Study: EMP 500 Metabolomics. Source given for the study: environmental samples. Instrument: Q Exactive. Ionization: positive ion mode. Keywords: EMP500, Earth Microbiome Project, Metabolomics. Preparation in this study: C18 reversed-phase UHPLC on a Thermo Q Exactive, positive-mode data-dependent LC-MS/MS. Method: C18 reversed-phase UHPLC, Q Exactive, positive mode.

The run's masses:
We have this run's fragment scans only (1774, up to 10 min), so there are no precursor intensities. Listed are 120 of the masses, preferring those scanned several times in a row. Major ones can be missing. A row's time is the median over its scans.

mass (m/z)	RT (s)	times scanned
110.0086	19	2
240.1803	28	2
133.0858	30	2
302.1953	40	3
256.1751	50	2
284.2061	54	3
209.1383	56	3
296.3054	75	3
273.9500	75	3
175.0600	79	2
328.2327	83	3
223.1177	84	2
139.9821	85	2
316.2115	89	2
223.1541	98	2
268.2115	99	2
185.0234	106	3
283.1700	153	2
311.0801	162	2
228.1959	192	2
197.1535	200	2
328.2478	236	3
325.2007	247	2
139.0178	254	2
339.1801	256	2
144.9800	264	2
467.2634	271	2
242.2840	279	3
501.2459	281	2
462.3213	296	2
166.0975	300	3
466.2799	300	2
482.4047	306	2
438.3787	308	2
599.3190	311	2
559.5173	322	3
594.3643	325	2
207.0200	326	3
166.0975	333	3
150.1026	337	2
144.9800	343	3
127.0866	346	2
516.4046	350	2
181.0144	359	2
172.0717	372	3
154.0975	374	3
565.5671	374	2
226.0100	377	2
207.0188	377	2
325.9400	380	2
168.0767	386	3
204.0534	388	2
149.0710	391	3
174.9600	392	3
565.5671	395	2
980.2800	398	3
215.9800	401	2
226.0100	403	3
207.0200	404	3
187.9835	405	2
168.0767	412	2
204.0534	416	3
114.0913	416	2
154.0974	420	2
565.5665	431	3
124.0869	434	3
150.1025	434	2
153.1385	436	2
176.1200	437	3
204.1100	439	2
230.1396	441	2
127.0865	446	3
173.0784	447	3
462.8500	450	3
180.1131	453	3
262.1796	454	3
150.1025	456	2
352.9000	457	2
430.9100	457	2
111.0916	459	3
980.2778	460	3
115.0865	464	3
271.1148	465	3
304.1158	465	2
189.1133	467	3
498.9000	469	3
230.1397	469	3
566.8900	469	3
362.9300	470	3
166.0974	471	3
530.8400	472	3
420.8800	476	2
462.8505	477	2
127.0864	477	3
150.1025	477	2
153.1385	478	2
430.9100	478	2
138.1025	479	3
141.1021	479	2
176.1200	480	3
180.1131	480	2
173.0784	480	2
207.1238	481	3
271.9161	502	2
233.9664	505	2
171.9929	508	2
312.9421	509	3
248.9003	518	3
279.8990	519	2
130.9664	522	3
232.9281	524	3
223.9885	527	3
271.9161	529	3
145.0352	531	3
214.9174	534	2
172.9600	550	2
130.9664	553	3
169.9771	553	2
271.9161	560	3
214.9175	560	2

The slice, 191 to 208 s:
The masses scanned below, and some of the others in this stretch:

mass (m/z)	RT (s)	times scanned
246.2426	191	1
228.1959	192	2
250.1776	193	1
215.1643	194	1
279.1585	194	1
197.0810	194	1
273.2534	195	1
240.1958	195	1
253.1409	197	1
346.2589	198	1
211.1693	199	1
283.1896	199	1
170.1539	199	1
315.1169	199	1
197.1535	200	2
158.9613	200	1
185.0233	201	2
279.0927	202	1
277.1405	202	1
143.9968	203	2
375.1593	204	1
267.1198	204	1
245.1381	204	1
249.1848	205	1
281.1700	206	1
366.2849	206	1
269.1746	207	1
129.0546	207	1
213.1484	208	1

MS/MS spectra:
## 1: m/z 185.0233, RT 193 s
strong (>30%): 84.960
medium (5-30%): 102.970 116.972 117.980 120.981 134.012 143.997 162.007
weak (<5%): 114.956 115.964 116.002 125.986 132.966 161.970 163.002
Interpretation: Probably not a sample metabolite as such: calcium adduct ion, CaC5H9N2O3+.

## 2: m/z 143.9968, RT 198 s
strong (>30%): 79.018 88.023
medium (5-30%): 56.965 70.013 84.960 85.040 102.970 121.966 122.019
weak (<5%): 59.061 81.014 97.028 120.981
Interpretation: Low-mass fragments fit 79.018 C5H3O+.

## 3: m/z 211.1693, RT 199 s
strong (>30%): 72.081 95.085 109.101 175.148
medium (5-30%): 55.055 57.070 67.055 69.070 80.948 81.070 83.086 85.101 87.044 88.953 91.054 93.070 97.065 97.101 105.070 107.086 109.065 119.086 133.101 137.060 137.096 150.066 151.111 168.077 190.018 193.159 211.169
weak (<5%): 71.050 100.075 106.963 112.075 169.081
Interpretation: Composition C13H23O2+; not identified further.
Fragment ions: 211.169 = C13H23O2+ precursor; 193.159 = C13H21O+ loss of H2O; 175.148 = C13H19+ loss of 2 H2O; 151.111 = C10H15O+ loss of C3H8O; 137.096 = C9H13O+ loss of C4H10O; 133.101 = C10H13+; 109.101 = C8H13+ loss of C5H10O2; 109.065 = C7H9O+ loss of C6H14O; 107.086 = C8H11+ loss of C5H12O2; 105.070 = C8H9+; 97.101 = C7H13+ loss of C6H10O2; 97.065 = C6H9O+ loss of C7H14O; 95.085 = C7H11+ loss of C6H12O2; 93.070 = C7H9+ loss of C6H14O2; 91.054 = C7H7+; 87.044 = C4H7O2+ loss of C9H16; 85.101 = C6H13+ loss of C7H10O2; 83.086 = C6H11+ loss of C7H12O2; 81.070 = C6H9+ loss of C7H14O2; 71.050 = C4H7O+ loss of C9H16O; 69.070 = C5H9+ loss of C8H14O2; 67.055 = C5H7+ loss of C8H16O2; 57.070 = C4H9+ loss of C9H14O2; 55.055 = C4H7+ loss of C9H16O2

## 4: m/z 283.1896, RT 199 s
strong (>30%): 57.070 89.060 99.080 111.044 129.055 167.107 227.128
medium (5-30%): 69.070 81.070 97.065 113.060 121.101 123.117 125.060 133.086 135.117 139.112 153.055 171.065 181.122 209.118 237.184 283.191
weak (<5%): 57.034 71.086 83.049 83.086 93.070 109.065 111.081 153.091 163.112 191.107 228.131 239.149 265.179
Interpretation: Composition C16H27O4+; not identified further.
Fragment ions: 283.191 = C16H27O4+ precursor; 265.179 = C16H25O3+ loss of H2O; 237.184 = C15H25O2+ loss of CH2O2; 227.128 = C12H19O4+ loss of C4H8; 209.118 = C12H17O3+ loss of C4H10O; 181.122 = C11H17O2+ loss of C5H10O2; 171.065 = C8H11O4+ loss of C8H16; 167.107 = C10H15O2+ loss of C6H12O2; 163.112 = C11H15O+ loss of C5H12O3; 153.055 = C8H9O3+ loss of C8H18O; 139.112 = C9H15O+ loss of C7H12O3; 135.117 = C10H15+ loss of C6H12O4; 129.055 = C6H9O3+ loss of C10H18O; 125.060 = C7H9O2+ loss of C9H18O2; 123.117 = C9H15+ loss of C7H12O4; 121.101 = C9H13+ loss of C7H14O4; 113.060 = C6H9O2+ loss of C10H18O2; 111.044 = C6H7O2+ loss of C10H20O2; 99.080 = C6H11O+ loss of C10H16O3; 97.065 = C6H9O+ loss of C10H18O3; 83.049 = C5H7O+; 81.070 = C6H9+; 69.070 = C5H9+; 57.070 = C4H9+

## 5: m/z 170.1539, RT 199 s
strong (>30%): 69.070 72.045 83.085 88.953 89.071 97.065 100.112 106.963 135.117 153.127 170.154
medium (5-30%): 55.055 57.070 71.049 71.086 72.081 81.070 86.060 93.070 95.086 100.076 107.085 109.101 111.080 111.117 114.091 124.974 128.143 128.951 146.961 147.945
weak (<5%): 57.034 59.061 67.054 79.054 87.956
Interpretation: C10H20NO+; most likely C10H19NO as [M+H]+. No structure assigned.
Fragment ions: 170.154 = C10H20NO+ precursor; 153.127 = C10H17O+ loss of NH3; 135.117 = C10H15+ loss of H2O + NH3; 128.143 = C8H18N+ loss of C2H2O; 114.091 = C6H12NO+ loss of C4H8; 111.117 = C8H15+ loss of C2H5NO; 111.080 = C7H11O+ loss of C3H9N; 109.101 = C8H13+ loss of C2H7NO; 107.085 = C8H11+; 100.112 = C6H14N+ loss of C4H6O; 100.076 = C5H10NO+ loss of C5H10; 97.065 = C6H9O+ loss of C4H11N; 95.086 = C7H11+ loss of C3H9NO; 93.070 = C7H9+; 86.060 = C4H8NO+ loss of C6H12; 83.085 = C6H11+ loss of C4H9NO; 81.070 = C6H9+ loss of C4H11NO; 79.054 = C6H7+; 72.081 = C4H10N+ loss of C6H10O; 72.045 = C3H6NO+ loss of C7H14; 71.086 = C5H11+ loss of C5H9NO; 71.049 = C4H7O+ loss of C6H13N; 69.070 = C5H9+ loss of C5H11NO; 67.054 = C5H7+ loss of C5H13NO; 57.070 = C4H9+ loss of C6H11NO; 57.034 = C3H5O+ loss of C7H15N; 55.055 = C4H7+ loss of C6H13NO

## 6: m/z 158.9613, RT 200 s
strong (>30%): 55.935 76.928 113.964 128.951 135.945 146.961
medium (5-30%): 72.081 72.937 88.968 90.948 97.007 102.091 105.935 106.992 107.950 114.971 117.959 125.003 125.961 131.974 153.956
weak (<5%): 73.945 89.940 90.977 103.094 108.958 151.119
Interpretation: Likely salt cluster ion.

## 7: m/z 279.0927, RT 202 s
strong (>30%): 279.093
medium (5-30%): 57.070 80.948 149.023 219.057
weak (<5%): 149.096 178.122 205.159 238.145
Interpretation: Composition C18H16OP+; not identified further.

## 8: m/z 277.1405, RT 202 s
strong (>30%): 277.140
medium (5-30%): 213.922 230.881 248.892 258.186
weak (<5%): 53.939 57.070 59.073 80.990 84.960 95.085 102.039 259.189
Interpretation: Tentative composition C14H22NaO4+. A better scan would help confirm this.

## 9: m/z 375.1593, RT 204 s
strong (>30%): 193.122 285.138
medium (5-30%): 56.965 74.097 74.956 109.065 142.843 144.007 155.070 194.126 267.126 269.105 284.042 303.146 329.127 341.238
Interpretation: Tentative composition C19H28NaO4S+. This ion alone may not settle the call.
Fragment ions: 193.122 = C12H17O2+ loss of C7H11NaO2S; 155.070 = C8H11O3+; 109.065 = C7H9O+

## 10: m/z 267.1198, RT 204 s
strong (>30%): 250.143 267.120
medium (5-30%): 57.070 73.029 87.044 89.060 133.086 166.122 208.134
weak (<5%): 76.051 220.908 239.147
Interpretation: C12H20NaO5+; most likely C12H20O5 as [M+Na]+. No structure assigned. This ion alone may not settle the call.
Fragment ions: 267.120 = C12H20NaO5+ precursor; 133.086 = C6H13O3+ loss of C6H7NaO2; 89.060 = C4H9O2+ loss of C8H11NaO3; 87.044 = C4H7O2+ loss of C8H13NaO3; 73.029 = C3H5O2+ loss of C9H15NaO3; 57.070 = C4H9+

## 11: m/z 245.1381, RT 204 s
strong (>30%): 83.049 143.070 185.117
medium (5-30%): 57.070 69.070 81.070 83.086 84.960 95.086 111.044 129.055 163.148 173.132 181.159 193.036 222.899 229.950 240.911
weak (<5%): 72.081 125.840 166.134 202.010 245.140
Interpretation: Comes out with scan 10, and together they fit one molecule, C12H20O5, as [M+Na]+ there and [M+H]+ here. The ion is then C12H21O5+.
Fragment ions: 245.140 = C12H21O5+ precursor; 185.117 = C10H17O3+ loss of C2H4O2; 143.070 = C7H11O3+ loss of C5H10O2; 129.055 = C6H9O3+ loss of C6H12O2; 111.044 = C6H7O2+ loss of C6H14O3; 95.086 = C7H11+ loss of C5H10O5; 83.086 = C6H11+ loss of C6H10O5; 83.049 = C5H7O+ loss of C7H14O4; 81.070 = C6H9+ loss of C6H12O5; 69.070 = C5H9+ loss of C7H12O5; 57.070 = C4H9+ loss of C8H12O5

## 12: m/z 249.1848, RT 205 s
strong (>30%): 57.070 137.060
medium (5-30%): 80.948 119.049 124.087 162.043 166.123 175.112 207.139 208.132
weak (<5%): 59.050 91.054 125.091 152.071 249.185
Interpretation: C16H25O2+; most likely C16H24O2 as [M+H]+. No structure assigned.
Fragment ions: 249.185 = C16H25O2+ precursor; 175.112 = C12H15O+ loss of C4H10O; 137.060 = C8H9O2+ loss of C8H16; 119.049 = C8H7O+ loss of C8H18O; 57.070 = C4H9+ loss of C12H16O2

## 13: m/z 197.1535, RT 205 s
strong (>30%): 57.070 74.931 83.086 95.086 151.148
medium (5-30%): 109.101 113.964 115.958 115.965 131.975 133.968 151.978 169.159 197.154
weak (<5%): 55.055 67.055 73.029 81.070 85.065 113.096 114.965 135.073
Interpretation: C12H21O2+; most likely C12H20O2 as [M+H]+. No structure assigned.
Fragment ions: 197.154 = C12H21O2+ precursor; 169.159 = C11H21O+ loss of CO; 151.148 = C11H19+ loss of CH2O2; 109.101 = C8H13+ loss of C4H8O2; 95.086 = C7H11+ loss of C5H10O2; 83.086 = C6H11+ loss of C6H10O2; 57.070 = C4H9+ loss of C8H12O2; 55.055 = C4H7+ loss of C8H14O2

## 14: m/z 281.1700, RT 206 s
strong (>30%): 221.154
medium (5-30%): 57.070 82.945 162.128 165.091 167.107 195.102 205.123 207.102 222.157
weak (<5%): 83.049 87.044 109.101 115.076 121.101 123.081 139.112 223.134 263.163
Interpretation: Low-mass fragments fit 162.128 C11H16N+, 57.070 C4H9+.

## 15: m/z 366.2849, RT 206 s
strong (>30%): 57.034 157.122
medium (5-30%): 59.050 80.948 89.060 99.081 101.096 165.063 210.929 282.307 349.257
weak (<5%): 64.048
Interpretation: C18H40NO6+; most likely C18H36O6 as [M+NH4]+. No structure assigned.
Candidates for C18H36O6 [M+NH4]+, with the chance of each: 0.38 C=CCOCC(C)OCC(C)OCC(C)OCC(C)OCC(C)O; 0.17 C=CCOC(C)COC(C)COC(C)COC(C)COC(C)CO; 0.16 CC1COC(C)COC(C)COC(C)COC(C)COC(C)CO1; 0.29 none of these
Fragment ions: 349.257 = C18H37O6+ loss of NH3; 157.122 = C9H17O2+; 101.096 = C6H13O+; 99.081 = C6H11O+; 89.060 = C4H9O2+; 59.050 = C3H7O+; 57.034 = C3H5O+

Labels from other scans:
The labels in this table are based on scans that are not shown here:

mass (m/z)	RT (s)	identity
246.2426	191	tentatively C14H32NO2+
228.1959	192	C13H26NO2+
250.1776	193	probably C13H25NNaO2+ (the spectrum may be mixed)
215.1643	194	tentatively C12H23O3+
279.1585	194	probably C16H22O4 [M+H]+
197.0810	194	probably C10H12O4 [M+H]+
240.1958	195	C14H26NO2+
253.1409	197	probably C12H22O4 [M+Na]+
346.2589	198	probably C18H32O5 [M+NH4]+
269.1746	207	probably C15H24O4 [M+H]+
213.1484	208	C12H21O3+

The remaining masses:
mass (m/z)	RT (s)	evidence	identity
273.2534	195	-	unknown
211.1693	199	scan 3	C13H23O2+
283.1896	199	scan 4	C16H27O4+
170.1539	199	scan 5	probably C10H19NO [M+H]+
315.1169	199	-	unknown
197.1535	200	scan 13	probably C12H20O2 [M+H]+
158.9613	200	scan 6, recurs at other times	probably a salt cluster ion (perhaps background, or a peak's tail)
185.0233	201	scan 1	probably a calcium adduct ion
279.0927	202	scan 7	probably C18H16OP+
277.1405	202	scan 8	tentatively C14H22NaO4+
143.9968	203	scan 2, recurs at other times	unknown (perhaps background, or a peak's tail)
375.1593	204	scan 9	tentatively C19H28NaO4S+
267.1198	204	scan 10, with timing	probably [M+Na]+ of the molecule that gives 245.1381 (C12H20O5)
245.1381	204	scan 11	probably C12H20O5 [M+H]+
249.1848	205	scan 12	probably C16H24O2 [M+H]+
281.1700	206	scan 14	unknown
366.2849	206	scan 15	probably C18H36O6 [M+NH4]+
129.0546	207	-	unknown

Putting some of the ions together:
- At 204 s, 2 masses probably come from one molecule, C12H20O5: 245.1381 [M+H]+ and 267.1198 [M+Na]+.